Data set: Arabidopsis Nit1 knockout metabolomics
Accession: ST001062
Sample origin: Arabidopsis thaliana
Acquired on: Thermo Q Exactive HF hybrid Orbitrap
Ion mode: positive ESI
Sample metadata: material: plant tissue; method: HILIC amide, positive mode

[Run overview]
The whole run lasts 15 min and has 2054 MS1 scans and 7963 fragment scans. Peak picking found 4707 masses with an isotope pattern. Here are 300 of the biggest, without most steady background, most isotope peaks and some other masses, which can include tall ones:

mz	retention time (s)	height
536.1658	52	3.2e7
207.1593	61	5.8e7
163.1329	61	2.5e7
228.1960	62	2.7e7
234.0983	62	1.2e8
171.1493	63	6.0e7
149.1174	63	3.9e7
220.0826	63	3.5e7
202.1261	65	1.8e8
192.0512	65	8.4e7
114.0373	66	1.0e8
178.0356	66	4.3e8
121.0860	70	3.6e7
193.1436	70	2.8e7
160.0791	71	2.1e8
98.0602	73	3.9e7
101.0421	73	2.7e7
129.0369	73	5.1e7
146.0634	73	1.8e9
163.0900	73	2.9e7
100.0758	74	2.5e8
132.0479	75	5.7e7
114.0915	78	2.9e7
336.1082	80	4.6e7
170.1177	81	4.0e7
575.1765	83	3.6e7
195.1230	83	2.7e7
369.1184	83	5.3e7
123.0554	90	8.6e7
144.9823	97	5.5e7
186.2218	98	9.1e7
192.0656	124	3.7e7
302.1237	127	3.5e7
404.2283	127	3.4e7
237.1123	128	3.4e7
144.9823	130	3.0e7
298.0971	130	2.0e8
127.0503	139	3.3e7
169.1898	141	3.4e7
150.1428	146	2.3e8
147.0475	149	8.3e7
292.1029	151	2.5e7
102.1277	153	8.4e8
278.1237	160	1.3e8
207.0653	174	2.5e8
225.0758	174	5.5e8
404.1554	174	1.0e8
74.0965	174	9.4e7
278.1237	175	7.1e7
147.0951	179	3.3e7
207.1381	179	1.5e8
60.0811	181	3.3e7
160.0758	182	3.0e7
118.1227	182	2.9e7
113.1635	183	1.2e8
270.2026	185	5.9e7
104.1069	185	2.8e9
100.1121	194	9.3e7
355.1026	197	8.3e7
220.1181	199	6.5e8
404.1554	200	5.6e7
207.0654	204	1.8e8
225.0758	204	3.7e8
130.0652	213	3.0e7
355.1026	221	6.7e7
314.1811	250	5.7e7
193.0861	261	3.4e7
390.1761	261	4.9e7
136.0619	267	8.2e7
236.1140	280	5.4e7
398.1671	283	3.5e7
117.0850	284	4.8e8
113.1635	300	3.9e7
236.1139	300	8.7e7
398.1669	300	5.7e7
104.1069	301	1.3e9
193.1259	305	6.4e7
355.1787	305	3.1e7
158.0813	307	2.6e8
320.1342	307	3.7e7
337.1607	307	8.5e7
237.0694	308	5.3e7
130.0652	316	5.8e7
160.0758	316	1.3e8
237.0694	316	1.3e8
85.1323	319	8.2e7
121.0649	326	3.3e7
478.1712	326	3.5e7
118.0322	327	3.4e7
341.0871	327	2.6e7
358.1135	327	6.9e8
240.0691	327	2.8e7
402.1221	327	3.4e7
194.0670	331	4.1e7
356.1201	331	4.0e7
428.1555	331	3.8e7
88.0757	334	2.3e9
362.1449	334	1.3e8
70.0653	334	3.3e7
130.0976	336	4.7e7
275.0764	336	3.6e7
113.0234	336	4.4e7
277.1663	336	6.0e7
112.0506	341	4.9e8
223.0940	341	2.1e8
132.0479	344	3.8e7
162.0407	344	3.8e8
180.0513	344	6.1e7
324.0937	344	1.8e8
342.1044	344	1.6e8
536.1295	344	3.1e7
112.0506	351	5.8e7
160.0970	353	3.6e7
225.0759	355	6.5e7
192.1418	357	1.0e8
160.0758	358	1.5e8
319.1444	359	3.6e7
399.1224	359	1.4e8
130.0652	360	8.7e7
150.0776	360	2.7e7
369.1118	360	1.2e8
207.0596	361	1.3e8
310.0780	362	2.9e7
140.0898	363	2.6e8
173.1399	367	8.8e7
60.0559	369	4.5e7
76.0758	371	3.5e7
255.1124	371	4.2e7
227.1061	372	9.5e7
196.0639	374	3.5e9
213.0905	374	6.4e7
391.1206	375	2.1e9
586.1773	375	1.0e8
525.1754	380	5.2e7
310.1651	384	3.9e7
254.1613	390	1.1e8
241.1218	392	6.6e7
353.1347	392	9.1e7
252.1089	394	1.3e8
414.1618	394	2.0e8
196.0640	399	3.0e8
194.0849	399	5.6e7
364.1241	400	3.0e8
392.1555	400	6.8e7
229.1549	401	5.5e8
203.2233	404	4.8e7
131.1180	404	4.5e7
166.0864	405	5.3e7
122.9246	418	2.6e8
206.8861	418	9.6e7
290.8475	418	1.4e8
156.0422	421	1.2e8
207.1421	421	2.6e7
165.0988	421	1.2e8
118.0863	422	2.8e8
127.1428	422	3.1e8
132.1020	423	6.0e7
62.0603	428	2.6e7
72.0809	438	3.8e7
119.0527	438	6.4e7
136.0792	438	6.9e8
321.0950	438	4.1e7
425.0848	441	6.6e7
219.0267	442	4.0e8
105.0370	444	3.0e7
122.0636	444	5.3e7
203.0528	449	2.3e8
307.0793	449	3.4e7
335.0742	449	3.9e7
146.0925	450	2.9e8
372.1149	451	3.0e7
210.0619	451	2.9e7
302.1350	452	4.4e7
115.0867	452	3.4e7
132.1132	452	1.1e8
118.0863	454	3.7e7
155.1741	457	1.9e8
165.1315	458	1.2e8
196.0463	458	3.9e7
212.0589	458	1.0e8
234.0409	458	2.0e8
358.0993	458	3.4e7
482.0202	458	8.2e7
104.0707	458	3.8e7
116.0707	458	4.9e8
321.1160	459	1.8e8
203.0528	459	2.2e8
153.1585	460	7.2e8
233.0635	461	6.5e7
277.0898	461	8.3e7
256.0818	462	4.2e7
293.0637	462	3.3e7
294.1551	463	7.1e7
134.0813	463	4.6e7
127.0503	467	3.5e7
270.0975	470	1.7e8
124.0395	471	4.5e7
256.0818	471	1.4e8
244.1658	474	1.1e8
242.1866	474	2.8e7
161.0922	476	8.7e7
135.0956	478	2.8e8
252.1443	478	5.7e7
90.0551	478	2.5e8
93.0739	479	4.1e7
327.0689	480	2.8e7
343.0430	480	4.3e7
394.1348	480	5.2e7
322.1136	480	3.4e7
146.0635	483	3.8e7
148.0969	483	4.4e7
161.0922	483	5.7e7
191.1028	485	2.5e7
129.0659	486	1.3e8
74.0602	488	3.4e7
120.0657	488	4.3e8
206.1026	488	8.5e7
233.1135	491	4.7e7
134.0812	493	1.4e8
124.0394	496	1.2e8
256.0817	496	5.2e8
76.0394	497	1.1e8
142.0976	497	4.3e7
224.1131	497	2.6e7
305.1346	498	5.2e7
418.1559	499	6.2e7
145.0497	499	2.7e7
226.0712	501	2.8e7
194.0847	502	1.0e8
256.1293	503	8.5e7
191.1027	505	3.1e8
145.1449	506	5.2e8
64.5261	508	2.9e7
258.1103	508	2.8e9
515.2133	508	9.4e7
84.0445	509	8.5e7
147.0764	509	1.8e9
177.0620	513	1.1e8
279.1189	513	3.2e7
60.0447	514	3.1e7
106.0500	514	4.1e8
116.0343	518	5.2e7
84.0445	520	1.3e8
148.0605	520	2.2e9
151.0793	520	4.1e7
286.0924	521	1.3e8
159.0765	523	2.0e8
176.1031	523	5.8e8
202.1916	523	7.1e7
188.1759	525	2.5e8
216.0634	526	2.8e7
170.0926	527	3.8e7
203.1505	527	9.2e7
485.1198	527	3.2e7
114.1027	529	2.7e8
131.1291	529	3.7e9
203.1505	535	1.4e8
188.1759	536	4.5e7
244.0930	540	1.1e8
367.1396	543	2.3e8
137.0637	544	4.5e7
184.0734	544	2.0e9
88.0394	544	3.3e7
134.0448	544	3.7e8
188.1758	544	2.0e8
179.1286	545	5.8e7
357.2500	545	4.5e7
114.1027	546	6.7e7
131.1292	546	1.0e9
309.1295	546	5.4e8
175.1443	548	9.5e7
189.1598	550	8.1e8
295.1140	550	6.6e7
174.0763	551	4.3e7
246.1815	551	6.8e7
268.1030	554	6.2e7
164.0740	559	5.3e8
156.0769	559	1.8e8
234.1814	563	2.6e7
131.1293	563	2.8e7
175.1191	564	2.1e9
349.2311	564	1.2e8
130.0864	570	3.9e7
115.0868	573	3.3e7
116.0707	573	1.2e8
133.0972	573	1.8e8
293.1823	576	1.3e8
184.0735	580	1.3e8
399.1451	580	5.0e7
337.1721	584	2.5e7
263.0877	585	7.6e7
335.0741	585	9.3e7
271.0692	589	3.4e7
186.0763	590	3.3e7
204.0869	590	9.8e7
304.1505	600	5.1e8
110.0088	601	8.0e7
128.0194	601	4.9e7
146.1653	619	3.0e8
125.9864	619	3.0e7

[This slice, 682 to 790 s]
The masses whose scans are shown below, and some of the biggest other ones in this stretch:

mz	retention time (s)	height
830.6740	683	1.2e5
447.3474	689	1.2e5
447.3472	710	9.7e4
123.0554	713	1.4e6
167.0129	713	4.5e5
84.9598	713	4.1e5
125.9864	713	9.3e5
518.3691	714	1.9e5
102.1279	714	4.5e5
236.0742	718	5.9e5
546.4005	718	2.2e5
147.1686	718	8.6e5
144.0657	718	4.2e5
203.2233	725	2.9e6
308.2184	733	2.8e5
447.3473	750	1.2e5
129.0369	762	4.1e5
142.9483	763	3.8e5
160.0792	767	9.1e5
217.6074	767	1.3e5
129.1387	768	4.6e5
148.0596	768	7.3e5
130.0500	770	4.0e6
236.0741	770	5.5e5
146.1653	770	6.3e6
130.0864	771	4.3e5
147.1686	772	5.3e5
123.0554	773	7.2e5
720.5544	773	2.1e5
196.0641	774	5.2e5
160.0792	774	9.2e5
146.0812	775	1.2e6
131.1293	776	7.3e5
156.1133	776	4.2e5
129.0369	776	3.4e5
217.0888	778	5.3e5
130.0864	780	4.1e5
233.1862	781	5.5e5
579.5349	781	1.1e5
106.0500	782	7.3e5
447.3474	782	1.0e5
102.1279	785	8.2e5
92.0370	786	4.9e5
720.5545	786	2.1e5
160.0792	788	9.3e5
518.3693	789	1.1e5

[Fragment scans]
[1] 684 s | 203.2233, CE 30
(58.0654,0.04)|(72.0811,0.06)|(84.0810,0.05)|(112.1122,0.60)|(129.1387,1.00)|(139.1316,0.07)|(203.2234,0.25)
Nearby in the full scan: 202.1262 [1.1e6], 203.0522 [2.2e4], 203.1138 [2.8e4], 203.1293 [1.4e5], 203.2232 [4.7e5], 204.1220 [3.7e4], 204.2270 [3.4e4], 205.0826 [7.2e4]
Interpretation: [M+H]+ of Spermine (C10H26N4); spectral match. NCCCNCCCCNCCCN.
Peaks:
58.0654 = C3H8N+
72.0811 = C4H10N+
84.0810 = C5H10N+
129.1387 = C7H17N2+ (*CCCCNCCCN)
203.2234 = C10H27N4+ precursor

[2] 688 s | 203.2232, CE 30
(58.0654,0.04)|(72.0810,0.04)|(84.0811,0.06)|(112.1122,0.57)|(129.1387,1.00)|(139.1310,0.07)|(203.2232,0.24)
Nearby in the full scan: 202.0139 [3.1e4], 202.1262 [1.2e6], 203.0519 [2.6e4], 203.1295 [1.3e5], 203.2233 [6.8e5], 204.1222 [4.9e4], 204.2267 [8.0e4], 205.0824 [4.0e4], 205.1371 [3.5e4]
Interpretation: Neutral formula C10H26N4 ([M+H]+); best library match Spermine, SMILES NCCCNCCCCNCCCN. No standard was run, so an isomer is possible. Class: Organic nitrogen compounds > Organonitrogen compounds.
Peaks:
58.0654 = C3H8N+
72.0810 = C4H10N+
84.0811 = C5H10N+
129.1387 = C7H17N2+ (*CCCCNCCCN)
203.2232 = C10H27N4+ precursor

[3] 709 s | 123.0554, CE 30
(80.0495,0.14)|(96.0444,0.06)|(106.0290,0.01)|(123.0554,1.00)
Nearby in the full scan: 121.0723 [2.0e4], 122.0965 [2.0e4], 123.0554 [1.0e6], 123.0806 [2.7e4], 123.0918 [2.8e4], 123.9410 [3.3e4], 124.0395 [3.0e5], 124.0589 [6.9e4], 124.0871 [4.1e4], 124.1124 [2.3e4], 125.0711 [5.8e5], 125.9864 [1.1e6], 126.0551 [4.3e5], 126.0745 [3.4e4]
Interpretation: [M+H]+ of C6H6N2O, probably Nicotinamide, NC(=O)c1cccnc1. Estimated probability 0.75. Likely class: Pyridines and derivatives.
Peaks:
80.0495 = C5H6N+ (loss of HNCO)
96.0444 = C5H6NO+ (loss of HCN)
106.0290 = C6H4NO+ (loss of NH3)
123.0554 = C6H7N2O+ precursor
Structure candidates for C6H6N2O [M+H]+, most likely first:
Nicotinamide, NC(=O)c1cccnc1 (75%)
not listed (25%)

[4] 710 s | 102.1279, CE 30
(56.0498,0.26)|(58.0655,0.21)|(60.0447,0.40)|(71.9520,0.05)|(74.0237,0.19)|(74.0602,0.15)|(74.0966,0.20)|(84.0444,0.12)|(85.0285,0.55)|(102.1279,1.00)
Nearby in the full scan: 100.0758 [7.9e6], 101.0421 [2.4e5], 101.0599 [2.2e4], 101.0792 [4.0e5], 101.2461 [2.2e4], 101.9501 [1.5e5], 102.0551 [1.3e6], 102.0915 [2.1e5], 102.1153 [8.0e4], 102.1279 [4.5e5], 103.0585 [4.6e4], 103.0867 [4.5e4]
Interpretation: Composition C6H16N+; not identified further. The spectrum may be mixed.

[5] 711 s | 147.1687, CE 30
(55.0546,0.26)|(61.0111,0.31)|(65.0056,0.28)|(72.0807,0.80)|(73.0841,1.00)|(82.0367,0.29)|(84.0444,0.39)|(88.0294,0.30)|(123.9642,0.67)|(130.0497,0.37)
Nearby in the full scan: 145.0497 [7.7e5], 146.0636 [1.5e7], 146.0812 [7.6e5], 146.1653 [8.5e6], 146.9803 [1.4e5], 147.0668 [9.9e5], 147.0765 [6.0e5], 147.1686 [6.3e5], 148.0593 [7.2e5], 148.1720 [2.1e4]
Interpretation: Composition C7H20N3+; not identified further. The selected precursor is its M+1 isotope peak. The spectrum may be mixed.

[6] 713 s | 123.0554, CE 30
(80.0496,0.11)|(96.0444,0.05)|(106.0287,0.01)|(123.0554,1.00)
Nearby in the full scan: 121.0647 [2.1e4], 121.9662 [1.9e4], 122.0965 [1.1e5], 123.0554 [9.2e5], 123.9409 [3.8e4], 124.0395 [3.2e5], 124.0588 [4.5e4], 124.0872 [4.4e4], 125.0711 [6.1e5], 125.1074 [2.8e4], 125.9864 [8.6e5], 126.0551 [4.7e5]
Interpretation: [M+H]+ of C6H6N2O, probably Nicotinamide, NC(=O)c1cccnc1. Estimated probability 0.75. Likely class: Pyridines and derivatives.
Peaks:
80.0496 = C5H6N+ (loss of HNCO)
96.0444 = C5H6NO+ (loss of HCN)
106.0287 = C6H4NO+ (loss of NH3)
123.0554 = C6H7N2O+ precursor
Structure candidates for C6H6N2O [M+H]+, most likely first:
Nicotinamide, NC(=O)c1cccnc1 (75%)
not listed (25%)

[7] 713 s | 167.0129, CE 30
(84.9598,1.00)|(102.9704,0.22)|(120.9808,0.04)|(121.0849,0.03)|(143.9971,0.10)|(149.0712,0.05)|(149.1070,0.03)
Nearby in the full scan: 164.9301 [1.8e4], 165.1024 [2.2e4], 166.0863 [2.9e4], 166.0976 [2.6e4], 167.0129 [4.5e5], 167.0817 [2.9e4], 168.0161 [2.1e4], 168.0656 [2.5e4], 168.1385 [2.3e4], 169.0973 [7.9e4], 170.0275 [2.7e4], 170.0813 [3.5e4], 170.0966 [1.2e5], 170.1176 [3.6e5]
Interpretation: Likely inorganic or metal-containing ion. Estimated probability 0.80.

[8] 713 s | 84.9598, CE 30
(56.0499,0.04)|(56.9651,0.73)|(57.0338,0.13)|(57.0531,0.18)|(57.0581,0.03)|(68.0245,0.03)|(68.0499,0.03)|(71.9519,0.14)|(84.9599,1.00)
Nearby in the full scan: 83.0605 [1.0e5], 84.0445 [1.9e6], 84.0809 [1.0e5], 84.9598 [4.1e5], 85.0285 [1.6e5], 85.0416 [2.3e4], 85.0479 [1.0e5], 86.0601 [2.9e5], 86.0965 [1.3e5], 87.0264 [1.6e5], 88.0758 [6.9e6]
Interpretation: Likely inorganic or metal-containing ion. Estimated probability 0.80.

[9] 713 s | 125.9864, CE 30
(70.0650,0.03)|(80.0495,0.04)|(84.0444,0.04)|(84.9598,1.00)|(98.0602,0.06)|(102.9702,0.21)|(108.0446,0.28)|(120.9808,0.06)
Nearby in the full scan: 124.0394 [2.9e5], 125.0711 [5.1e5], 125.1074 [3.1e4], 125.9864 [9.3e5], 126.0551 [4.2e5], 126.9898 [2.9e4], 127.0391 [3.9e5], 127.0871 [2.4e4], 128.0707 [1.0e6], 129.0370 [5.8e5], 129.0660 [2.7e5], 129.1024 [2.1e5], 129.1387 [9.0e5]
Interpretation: Likely calcium adduct ion: CaC3H4NO2+. Estimated probability 0.65.

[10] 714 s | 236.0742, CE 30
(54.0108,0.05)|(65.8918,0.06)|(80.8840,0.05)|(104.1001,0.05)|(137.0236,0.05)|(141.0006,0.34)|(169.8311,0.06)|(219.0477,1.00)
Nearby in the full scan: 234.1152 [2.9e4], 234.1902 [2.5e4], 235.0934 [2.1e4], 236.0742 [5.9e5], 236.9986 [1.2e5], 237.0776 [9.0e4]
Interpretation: Ion formula probably C12H14NO2S+. Estimated probability 0.51.
Peaks:
141.0006 = C6H5O2S+ (loss of C6H9N)
219.0477 = C12H11O2S+ (loss of NH3)

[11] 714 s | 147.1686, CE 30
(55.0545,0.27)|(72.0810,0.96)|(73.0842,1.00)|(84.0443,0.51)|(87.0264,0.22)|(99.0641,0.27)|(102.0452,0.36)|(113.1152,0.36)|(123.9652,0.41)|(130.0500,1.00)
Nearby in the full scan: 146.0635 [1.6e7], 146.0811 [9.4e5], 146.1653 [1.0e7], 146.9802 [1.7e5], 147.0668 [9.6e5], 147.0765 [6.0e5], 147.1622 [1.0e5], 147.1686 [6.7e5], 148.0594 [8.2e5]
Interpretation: Composition C7H20N3+; not identified further. The selected precursor is its M+1 isotope peak. The spectrum may be mixed.

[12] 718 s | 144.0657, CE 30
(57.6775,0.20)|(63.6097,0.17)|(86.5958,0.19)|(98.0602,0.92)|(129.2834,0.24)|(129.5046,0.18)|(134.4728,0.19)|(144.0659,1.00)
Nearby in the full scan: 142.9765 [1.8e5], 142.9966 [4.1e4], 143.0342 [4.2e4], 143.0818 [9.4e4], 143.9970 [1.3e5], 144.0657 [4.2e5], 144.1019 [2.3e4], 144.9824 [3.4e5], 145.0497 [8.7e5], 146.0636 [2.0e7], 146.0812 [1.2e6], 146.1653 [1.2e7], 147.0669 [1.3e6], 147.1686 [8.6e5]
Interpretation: Composition C6H10NO3+; not identified further. This scan alone may not settle the call.

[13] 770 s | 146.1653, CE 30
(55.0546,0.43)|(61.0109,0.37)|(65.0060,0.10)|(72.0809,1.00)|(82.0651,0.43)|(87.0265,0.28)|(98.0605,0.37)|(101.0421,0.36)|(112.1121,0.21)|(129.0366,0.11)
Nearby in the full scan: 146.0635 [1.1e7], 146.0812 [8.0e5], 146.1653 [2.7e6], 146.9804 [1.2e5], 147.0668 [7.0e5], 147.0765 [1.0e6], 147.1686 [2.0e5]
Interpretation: [M+H]+ of C7H19N3; best candidate, uncertain: spermidine, NCCCCNCCCN. Much of the strong signal is not assigned to this ion. The spectrum may be mixed.

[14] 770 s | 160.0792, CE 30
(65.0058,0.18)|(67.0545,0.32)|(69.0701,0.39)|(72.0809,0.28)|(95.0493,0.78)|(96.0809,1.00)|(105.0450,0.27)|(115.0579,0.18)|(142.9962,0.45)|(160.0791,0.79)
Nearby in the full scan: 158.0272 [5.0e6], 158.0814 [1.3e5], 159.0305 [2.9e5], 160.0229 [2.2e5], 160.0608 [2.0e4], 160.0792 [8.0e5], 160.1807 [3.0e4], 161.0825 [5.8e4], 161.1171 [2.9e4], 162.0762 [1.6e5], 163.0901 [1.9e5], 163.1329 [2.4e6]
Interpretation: [M+H]+ of C7H13NOS; best candidate, uncertain: 6-methylsulfinylhexanenitrile, C[S+]([O-])CCCCCC#N. Estimated probability 0.51.
Peaks:
65.0058 = CH5OS+ (loss of C6H9N)
67.0545 = C5H7+ (loss of C2H7NOS)
69.0701 = C5H9+ (loss of C2H5NOS)
72.0809 = C4H10N+ (loss of C3H4OS)
95.0493 = C6H7O+
96.0809 = C6H10N+ (loss of CH4OS)
115.0579 = C6H11S+ (loss of CH3NO)
160.0791 = C7H14NOS+ precursor
Structure candidates for C7H13NOS [M+H]+, most likely first:
6-methylsulfinylhexanenitrile, C[S+]([O-])CCCCCC#N (51%)
6-(methylthio)hexanenitrile oxide, CSCCCCCC#[N+][O-] (7%)
not listed (42%)

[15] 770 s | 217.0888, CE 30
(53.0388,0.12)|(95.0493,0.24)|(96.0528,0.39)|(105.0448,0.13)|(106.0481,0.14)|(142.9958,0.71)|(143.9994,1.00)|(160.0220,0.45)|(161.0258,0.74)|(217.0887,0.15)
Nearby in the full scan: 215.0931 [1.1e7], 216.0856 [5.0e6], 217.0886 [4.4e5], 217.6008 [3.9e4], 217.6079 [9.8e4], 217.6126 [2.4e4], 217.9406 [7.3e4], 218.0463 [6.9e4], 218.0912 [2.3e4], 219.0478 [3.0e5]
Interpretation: Likely magnesium adduct ion: MgC4H16N3O4Na+. Estimated probability 0.55.

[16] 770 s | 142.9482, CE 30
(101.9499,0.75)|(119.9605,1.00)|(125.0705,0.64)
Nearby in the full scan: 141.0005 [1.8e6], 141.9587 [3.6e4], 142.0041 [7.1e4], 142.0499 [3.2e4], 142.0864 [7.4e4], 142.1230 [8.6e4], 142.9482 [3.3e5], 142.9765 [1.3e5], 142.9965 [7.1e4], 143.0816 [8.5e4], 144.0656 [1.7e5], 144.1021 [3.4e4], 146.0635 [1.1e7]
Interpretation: Likely inorganic or metal-containing ion. This scan alone may not settle the call. Estimated probability 0.78. The spectrum may be mixed.

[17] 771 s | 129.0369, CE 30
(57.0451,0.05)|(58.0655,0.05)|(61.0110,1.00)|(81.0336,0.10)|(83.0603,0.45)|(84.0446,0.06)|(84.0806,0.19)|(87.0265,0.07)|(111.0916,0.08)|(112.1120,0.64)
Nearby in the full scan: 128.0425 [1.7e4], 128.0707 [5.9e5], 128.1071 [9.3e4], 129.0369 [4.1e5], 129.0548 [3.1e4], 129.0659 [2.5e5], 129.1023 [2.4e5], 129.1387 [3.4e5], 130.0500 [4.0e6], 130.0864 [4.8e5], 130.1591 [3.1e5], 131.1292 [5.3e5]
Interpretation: Small ions: 83.0603 C4H7N2+, 81.0336 C5H5O+, 57.0451 C2H5N2+. No formula scored well. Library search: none. The spectrum may be mixed.

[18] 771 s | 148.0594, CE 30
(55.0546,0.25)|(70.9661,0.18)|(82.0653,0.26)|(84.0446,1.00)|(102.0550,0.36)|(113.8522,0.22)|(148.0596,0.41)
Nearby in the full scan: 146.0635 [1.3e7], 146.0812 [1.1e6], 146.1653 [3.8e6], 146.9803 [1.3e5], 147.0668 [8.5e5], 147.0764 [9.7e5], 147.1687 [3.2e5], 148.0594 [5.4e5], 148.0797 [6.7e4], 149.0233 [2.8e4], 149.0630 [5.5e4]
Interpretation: Neutral losses: CH2O2 to 102.0550. Small ions: 102.0550 C4H8NO2+, 84.0446 C4H6NO+, 82.0653 C5H8N+. Commonly read as 84.0446 (glutamate or glutamine fragment), though other structures fit. No formula scored well. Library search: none.

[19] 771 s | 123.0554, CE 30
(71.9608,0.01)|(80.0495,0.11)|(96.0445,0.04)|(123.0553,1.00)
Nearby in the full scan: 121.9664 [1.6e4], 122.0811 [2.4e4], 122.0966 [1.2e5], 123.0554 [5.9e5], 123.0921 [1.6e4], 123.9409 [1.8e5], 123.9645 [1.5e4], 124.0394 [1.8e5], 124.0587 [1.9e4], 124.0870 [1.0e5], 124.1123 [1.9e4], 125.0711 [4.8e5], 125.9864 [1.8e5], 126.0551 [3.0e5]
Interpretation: Tentatively Nicotinamide, NC(=O)c1cccnc1 or a related isomer (C6H6N2O, [M+H]+). Estimated probability 0.52.
Peaks:
80.0495 = C5H6N+ (loss of HNCO)
96.0445 = C5H6NO+ (loss of HCN)
123.0553 = C6H7N2O+ precursor
Structure candidates for C6H6N2O [M+H]+, most likely first:
Nicotinamide, NC(=O)c1cccnc1 (48%)
Isonicotinamide, NC(=O)c1ccncc1 (20%)
not listed (32%)

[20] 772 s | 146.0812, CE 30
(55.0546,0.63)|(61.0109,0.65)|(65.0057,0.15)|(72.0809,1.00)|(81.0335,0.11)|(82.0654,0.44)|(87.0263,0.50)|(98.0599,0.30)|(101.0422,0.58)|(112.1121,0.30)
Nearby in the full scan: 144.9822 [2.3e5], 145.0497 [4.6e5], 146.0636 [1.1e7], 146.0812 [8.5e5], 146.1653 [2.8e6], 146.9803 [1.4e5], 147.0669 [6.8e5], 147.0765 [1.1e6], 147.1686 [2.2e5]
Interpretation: C6H12NO3+; most likely C6H11NO3 as [M+H]+. No structure assigned. Estimated probability 0.88. Likely class: Carboxylic acids and derivatives. The spectrum may be mixed.
Peaks:
55.0546 = C4H7+ (loss of C2H5NO3)
72.0809 = C4H10N+ (loss of C2H2O3)
81.0335 = C5H5O+
82.0654 = C5H8N+ (loss of CH2O2 + H2O)
98.0599 = C5H8NO+ (loss of CH4O2)
Structure candidates for C6H11NO3 [M+H]+, most likely first:
2-formamido-3-methylbutanoic acid, CC(C)C(NC=O)C(=O)O (7%)
3-amino-4-methyl-2-oxopentanoic acid, CC(C)C(N)C(=O)C(=O)O (5%)
N-Isobutyrylglycine, CC(C)C(=O)NCC(=O)O (4%)
not listed (84%)

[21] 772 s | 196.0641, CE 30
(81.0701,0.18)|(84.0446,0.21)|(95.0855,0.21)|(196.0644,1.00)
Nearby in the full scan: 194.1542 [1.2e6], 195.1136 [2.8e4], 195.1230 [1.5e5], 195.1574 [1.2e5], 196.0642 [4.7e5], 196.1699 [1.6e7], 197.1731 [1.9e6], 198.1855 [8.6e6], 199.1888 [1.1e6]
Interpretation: Ion formula probably C6H14NO4S+. This scan alone may not settle the call. Estimated probability 0.87. The spectrum may be mixed.
Peaks:
81.0701 = C6H9+
84.0446 = C4H6NO+
196.0644 = C6H14NO4S+ precursor

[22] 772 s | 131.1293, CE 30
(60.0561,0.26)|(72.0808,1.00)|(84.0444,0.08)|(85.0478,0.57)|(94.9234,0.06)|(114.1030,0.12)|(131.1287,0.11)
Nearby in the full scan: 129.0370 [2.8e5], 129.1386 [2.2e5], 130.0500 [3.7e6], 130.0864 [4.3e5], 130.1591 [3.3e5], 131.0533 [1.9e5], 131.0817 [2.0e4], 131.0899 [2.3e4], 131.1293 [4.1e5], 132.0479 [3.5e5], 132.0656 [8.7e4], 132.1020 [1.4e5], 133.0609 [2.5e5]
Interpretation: [M+H]+ of C5H14N4; best candidate, uncertain: Agmatine, N=C(N)NCCCCN. Estimated probability 0.69. Likely class: Organonitrogen compounds.
Peaks:
72.0808 = C4H10N+ (loss of CH5N3)
114.1030 = C5H12N3+ (loss of NH3)
131.1287 = C5H15N4+ precursor
Structure candidates for C5H14N4 [M+H]+, most likely first:
Agmatine, N=C(N)NCCCCN (69%)
not listed (31%)

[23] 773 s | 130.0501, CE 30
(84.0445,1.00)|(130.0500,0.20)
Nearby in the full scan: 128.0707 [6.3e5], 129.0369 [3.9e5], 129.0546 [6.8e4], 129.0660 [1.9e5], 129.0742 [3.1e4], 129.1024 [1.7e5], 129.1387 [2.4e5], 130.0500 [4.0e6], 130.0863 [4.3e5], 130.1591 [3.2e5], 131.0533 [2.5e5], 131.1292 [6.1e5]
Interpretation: C5H8NO3+; most likely C5H7NO3 as [M+H]+. No structure assigned. Estimated probability 0.75.
Peaks:
84.0445 = C4H6NO+ (loss of CH2O2)
130.0500 = C5H8NO3+ precursor
Structure candidates for C5H7NO3 [M+H]+, most likely first:
Pyroglutamic acid, O=C1CCC(C(=O)O)N1 (36%)
not listed (64%)

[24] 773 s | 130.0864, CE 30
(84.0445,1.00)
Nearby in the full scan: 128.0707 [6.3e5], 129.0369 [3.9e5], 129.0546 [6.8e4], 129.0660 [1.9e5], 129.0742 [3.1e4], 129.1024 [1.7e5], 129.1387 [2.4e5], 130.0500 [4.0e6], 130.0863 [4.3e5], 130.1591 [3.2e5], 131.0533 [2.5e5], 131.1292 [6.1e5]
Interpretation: [M+H]+ of C6H11NO2; best candidate, uncertain: Pipecolic acid, O=C(O)C1CCCCN1. Estimated probability 0.65. Likely class: Carboxylic acids and derivatives. The spectrum may be mixed.
Peaks:
84.0445 = C4H6NO+ (loss of C2H6O)
Structure candidates for C6H11NO2 [M+H]+, most likely first:
Pipecolic acid, O=C(O)C1CCCCN1 (65%)
not listed (35%)

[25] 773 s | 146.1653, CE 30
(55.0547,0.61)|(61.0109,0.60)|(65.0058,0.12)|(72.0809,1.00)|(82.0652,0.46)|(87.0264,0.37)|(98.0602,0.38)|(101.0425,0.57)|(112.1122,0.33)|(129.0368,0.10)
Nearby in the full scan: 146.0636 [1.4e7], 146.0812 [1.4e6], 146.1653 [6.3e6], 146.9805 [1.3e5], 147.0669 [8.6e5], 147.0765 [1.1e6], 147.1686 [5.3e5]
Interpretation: [M+H]+ of C7H19N3; best candidate, uncertain: spermidine, NCCCCNCCCN. Much of the strong signal is not assigned to this ion. The spectrum may be mixed.

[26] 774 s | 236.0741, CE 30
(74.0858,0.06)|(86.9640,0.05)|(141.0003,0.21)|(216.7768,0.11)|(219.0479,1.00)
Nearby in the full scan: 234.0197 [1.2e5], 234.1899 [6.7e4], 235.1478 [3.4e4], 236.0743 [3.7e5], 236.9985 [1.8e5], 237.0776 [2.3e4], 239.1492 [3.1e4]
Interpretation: Composition C12H14NO2S+; not identified further. This scan alone may not settle the call. Estimated probability 0.98.
Peaks:
141.0003 = C6H5O2S+ (loss of C6H9N)
219.0479 = C12H11O2S+ (loss of NH3)

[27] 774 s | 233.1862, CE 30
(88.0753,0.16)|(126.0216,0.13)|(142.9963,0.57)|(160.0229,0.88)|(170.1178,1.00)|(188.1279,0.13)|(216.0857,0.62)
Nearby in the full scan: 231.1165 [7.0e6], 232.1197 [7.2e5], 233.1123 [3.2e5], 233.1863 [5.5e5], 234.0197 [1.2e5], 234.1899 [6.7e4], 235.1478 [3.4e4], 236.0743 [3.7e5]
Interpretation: Ion formula probably C11H25N2O3+. Much of the strong signal is not assigned to this ion.

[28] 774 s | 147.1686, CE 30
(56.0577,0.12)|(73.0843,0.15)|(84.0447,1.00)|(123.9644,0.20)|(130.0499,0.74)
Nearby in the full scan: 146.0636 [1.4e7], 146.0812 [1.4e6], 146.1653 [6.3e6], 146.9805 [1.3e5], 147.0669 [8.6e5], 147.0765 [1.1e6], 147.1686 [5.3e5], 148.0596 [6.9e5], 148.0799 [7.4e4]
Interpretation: Composition C7H20N3+; not identified further. The selected precursor is its M+1 isotope peak. The spectrum may be mixed.

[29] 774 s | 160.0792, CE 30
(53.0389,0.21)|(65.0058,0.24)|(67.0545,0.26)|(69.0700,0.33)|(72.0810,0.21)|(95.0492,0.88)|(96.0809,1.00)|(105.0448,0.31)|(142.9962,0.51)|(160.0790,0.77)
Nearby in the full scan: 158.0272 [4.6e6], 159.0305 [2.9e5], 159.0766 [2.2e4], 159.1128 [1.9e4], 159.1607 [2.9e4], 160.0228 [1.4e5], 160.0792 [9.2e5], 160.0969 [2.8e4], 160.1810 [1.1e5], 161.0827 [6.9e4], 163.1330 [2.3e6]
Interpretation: [M+H]+ of C7H13NOS; best candidate, uncertain: 6-methylsulfinylhexanenitrile, C[S+]([O-])CCCCCC#N. Estimated probability 0.52.
Peaks:
53.0389 = C4H5+
65.0058 = CH5OS+ (loss of C6H9N)
67.0545 = C5H7+ (loss of C2H7NOS)
69.0700 = C5H9+ (loss of C2H5NOS)
72.0810 = C4H10N+ (loss of C3H4OS)
95.0492 = C6H7O+
96.0809 = C6H10N+ (loss of CH4OS)
160.0790 = C7H14NOS+ precursor
Structure candidates for C7H13NOS [M+H]+, most likely first:
6-methylsulfinylhexanenitrile, C[S+]([O-])CCCCCC#N (52%)
6-(methylthio)hexanenitrile oxide, CSCCCCCC#[N+][O-] (7%)
not listed (41%)

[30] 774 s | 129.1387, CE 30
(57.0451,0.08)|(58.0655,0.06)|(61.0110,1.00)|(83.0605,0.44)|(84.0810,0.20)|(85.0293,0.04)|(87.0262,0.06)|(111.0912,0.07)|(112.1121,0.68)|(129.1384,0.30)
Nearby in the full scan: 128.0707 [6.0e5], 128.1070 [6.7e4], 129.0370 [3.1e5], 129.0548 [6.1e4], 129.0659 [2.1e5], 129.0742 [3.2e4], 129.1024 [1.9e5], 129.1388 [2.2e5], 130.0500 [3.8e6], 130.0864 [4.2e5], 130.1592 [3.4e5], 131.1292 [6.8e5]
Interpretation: Composition C7H17N2+; not identified further. This scan alone may not settle the call. The spectrum may be mixed.

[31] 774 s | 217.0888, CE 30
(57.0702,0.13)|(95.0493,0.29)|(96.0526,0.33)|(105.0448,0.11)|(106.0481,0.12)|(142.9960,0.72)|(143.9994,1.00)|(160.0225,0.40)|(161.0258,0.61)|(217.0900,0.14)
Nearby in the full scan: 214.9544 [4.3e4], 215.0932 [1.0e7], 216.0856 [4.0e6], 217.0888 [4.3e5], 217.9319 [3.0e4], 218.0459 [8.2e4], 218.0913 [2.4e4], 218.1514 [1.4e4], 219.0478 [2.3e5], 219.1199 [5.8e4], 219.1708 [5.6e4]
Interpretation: Likely magnesium adduct ion: MgC4H16N3O4Na+. Estimated probability 0.55.

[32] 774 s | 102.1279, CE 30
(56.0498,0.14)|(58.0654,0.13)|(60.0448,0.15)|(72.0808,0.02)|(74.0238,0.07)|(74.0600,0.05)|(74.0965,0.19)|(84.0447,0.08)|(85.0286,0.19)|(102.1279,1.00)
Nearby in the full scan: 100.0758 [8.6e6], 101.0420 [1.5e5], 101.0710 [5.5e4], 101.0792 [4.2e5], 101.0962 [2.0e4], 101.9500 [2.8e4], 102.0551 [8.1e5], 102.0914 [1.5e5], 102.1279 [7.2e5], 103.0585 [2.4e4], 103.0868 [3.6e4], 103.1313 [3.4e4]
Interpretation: [M+H]+ of C6H15N; best candidate, uncertain: Triethylamine, CCN(CC)CC. The spectrum may be mixed.

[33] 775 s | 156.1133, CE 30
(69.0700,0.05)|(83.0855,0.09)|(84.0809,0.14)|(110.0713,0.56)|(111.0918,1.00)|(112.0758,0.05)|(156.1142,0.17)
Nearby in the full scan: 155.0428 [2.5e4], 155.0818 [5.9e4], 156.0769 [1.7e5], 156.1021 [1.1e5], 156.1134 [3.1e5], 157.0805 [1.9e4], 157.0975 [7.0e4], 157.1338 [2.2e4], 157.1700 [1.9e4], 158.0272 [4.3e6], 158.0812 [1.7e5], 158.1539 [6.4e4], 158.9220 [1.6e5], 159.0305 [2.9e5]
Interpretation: C7H14N3O+; most likely C7H13N3O as [M+H]+. No structure assigned. Estimated probability 0.70. Likely class: Carboxylic acids and derivatives.
Peaks:
69.0700 = C5H9+ (loss of C2H5N3O)
83.0855 = C6H11+ (loss of CH3N3O)
84.0809 = C5H10N+ (loss of C2H4N2O)
110.0713 = C5H8N3+ (loss of C2H6O)
111.0918 = C6H11N2+ (loss of CH3NO)
156.1142 = C7H14N3O+ precursor

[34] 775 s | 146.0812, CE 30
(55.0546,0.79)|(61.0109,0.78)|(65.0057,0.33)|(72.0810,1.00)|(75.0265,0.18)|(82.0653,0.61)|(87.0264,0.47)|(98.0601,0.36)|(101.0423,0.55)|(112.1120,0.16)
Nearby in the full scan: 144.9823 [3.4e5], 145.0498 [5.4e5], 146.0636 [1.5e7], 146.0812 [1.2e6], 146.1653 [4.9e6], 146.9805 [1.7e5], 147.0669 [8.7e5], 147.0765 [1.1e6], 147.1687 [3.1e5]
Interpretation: Tentatively N-Isobutyrylglycine, CC(C)C(=O)NCC(=O)O or a related isomer (C6H11NO3, [M+H]+). Estimated probability 0.64. The spectrum may be mixed.
Peaks:
55.0546 = C4H7+ (loss of C2H5NO3)
72.0810 = C4H10N+ (loss of C2H2O3)
82.0653 = C5H8N+ (loss of CH2O2 + H2O)
98.0601 = C5H8NO+ (loss of CH4O2)
Structure candidates for C6H11NO3 [M+H]+, most likely first:
N-Isobutyrylglycine, CC(C)C(=O)NCC(=O)O (26%)
O=C(O)C1CCC(O)CN1 (4%)
not listed (70%)

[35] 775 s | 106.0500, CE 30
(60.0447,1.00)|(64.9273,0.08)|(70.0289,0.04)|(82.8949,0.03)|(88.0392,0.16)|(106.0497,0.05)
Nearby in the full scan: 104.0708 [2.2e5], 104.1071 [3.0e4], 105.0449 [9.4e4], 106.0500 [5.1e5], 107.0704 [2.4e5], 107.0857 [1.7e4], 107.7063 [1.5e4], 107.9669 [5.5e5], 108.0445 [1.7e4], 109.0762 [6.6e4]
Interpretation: [M+H]+ of C3H7NO3; best candidate, uncertain: SERINE, NC(CO)C(=O)O. Estimated probability 0.62. Likely class: Carboxylic acids and derivatives.
Peaks:
60.0447 = C2H6NO+ (loss of CH2O2)
88.0392 = C3H6NO2+ (loss of H2O)
106.0497 = C3H8NO3+ precursor
Structure candidates for C3H7NO3 [M+H]+, most likely first:
SERINE, NC(CO)C(=O)O (62%)
not listed (38%)

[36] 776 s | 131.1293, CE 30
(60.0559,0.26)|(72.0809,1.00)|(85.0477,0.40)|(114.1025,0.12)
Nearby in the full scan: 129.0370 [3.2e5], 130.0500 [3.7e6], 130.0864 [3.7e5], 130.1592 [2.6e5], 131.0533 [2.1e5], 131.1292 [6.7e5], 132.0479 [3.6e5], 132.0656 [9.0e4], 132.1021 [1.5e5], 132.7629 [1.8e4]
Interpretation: [M+H]+ of C5H14N4; best candidate, uncertain: Agmatine, N=C(N)NCCCCN. Estimated probability 0.69.
Peaks:
72.0809 = C4H10N+ (loss of CH5N3)
114.1025 = C5H12N3+ (loss of NH3)
Structure candidates for C5H14N4 [M+H]+, most likely first:
Agmatine, N=C(N)NCCCCN (69%)
not listed (31%)

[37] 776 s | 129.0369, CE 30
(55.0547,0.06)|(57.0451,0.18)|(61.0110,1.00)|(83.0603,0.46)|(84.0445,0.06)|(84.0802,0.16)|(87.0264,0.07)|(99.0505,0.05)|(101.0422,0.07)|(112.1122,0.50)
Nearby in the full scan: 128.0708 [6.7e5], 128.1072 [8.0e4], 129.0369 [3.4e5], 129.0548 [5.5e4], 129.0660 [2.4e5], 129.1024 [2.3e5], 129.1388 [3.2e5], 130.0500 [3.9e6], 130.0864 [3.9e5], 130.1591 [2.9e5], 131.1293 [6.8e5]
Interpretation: Small ions: 83.0603 C4H7N2+, 57.0451 C2H5N2+, 55.0547 C4H7+. No formula scored well. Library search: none. The spectrum may be mixed.

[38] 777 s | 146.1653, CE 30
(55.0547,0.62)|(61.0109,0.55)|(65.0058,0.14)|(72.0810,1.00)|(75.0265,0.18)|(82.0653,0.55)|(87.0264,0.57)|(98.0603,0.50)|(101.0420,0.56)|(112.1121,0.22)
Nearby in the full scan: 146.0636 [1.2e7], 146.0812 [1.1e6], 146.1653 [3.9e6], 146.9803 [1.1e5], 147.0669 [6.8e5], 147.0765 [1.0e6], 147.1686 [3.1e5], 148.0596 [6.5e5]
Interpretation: [M+H]+ of C7H19N3; best candidate, uncertain: spermidine, NCCCCNCCCN. Much of the strong signal is not assigned to this ion. The spectrum may be mixed.

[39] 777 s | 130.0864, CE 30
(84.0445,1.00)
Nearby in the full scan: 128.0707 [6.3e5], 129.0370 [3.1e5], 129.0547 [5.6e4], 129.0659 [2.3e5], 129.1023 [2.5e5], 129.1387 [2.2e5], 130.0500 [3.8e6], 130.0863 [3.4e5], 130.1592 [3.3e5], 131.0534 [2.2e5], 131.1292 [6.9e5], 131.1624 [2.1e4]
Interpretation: [M+H]+ of C6H11NO2; best candidate, uncertain: Pipecolic acid, O=C(O)C1CCCCN1. Estimated probability 0.64. Likely class: Carboxylic acids and derivatives. The spectrum may be mixed.
Peaks:
84.0445 = C4H6NO+ (loss of C2H6O)
Structure candidates for C6H11NO2 [M+H]+, most likely first:
Pipecolic acid, O=C(O)C1CCCCN1 (64%)
not listed (36%)

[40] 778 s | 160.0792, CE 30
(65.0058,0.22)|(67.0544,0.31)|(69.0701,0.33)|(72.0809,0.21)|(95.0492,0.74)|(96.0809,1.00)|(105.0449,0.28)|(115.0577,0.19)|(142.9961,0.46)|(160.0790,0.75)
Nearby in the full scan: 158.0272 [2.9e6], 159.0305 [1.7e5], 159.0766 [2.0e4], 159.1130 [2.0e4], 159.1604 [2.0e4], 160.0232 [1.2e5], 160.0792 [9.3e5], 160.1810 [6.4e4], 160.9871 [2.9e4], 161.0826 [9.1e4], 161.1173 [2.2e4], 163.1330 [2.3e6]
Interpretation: [M+H]+ of C7H13NOS; best candidate, uncertain: 6-methylsulfinylhexanenitrile, C[S+]([O-])CCCCCC#N. Estimated probability 0.52.
Peaks:
65.0058 = CH5OS+ (loss of C6H9N)
67.0544 = C5H7+ (loss of C2H7NOS)
69.0701 = C5H9+ (loss of C2H5NOS)
72.0809 = C4H10N+ (loss of C3H4OS)
95.0492 = C6H7O+
96.0809 = C6H10N+ (loss of CH4OS)
115.0577 = C6H11S+ (loss of CH3NO)
160.0790 = C7H14NOS+ precursor
Structure candidates for C7H13NOS [M+H]+, most likely first:
6-methylsulfinylhexanenitrile, C[S+]([O-])CCCCCC#N (52%)
6-(methylthio)hexanenitrile oxide, CSCCCCCC#[N+][O-] (7%)
not listed (41%)

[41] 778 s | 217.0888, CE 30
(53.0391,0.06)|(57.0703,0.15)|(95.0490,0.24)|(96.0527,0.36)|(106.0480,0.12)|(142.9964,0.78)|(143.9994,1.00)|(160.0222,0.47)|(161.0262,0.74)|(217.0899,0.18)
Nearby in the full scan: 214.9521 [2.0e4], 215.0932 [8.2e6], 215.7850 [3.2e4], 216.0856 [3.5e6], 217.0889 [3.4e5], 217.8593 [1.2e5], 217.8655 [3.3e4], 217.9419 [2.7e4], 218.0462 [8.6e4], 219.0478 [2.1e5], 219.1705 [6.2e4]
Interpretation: Likely magnesium adduct ion: MgC4H16N3O4Na+. Estimated probability 0.55.

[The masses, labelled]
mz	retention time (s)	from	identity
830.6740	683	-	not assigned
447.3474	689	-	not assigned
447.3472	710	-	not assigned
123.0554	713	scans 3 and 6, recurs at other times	likely Nicotinamide, C6H6N2O [M+H]+ (perhaps background, or a peak's tail)
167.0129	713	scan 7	probably an inorganic or metal-containing ion
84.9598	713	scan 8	probably an inorganic or metal-containing ion
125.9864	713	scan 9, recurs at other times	probably a calcium adduct ion (perhaps background, or a peak's tail)
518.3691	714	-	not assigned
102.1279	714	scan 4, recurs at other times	probably C6H16N+ (the spectrum may be mixed) (perhaps background, or a peak's tail)
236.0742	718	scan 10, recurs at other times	tentatively C12H14NO2S+ (perhaps background, or a peak's tail)
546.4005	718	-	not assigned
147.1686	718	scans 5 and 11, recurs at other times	perhaps an isotope peak of C7H20N3+ (perhaps background, or a peak's tail)
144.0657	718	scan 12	probably C6H10NO3+
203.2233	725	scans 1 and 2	putatively Spermine, C10H26N4 [M+H]+
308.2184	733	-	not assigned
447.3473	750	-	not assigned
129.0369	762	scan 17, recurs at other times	not assigned (perhaps background, or a peak's tail)
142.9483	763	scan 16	probably an inorganic or metal-containing ion
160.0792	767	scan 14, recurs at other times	tentatively 6-methylsulfinylhexanenitrile, C7H13NOS [M+H]+ (perhaps background, or a peak's tail)
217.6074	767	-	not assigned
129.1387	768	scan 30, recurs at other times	probably C7H17N2+ (the spectrum may be mixed) (perhaps background, or a peak's tail)
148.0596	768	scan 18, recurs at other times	not assigned (perhaps background, or a peak's tail)
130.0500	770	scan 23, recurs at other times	probably C5H7NO3 [M+H]+ (perhaps background, or a peak's tail)
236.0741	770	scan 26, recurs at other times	probably C12H14NO2S+ (perhaps background, or a peak's tail)
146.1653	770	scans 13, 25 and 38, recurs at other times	tentatively spermidine, C7H19N3 [M+H]+ (the spectrum may be mixed) (perhaps background, or a peak's tail)
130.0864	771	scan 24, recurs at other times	tentatively Pipecolic acid, C6H11NO2 [M+H]+ (the spectrum may be mixed) (perhaps background, or a peak's tail)
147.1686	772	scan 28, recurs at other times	perhaps an isotope peak of C7H20N3+ (perhaps background, or a peak's tail)
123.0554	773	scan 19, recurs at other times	tentatively Nicotinamide or an isomer, C6H6N2O [M+H]+ (perhaps background, or a peak's tail)
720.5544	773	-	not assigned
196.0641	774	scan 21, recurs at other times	tentatively C6H14NO4S+ (the spectrum may be mixed) (perhaps background, or a peak's tail)
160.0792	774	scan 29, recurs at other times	tentatively 6-methylsulfinylhexanenitrile, C7H13NOS [M+H]+ (perhaps background, or a peak's tail)
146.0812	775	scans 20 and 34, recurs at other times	tentatively N-Isobutyrylglycine or an isomer, C6H11NO3 [M+H]+ (the spectrum may be mixed) (perhaps background, or a peak's tail)
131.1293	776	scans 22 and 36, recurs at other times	tentatively Agmatine, C5H14N4 [M+H]+ (perhaps background, or a peak's tail)
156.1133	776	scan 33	probably C7H13N3O [M+H]+
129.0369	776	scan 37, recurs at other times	not assigned (perhaps background, or a peak's tail)
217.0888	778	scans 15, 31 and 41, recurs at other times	probably a magnesium adduct ion (perhaps background, or a peak's tail)
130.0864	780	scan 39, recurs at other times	tentatively Pipecolic acid, C6H11NO2 [M+H]+ (the spectrum may be mixed) (perhaps background, or a peak's tail)
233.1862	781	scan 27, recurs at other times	tentatively C11H25N2O3+ (the spectrum may be mixed) (perhaps background, or a peak's tail)
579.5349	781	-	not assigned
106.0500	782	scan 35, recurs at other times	tentatively SERINE, C3H7NO3 [M+H]+ (perhaps background, or a peak's tail)
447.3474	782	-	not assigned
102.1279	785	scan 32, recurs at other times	tentatively Triethylamine, C6H15N [M+H]+ (the spectrum may be mixed), usually a lab contaminant (perhaps background, or a peak's tail)
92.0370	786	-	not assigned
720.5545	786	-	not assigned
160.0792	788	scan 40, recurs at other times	tentatively 6-methylsulfinylhexanenitrile, C7H13NOS [M+H]+ (perhaps background, or a peak's tail)
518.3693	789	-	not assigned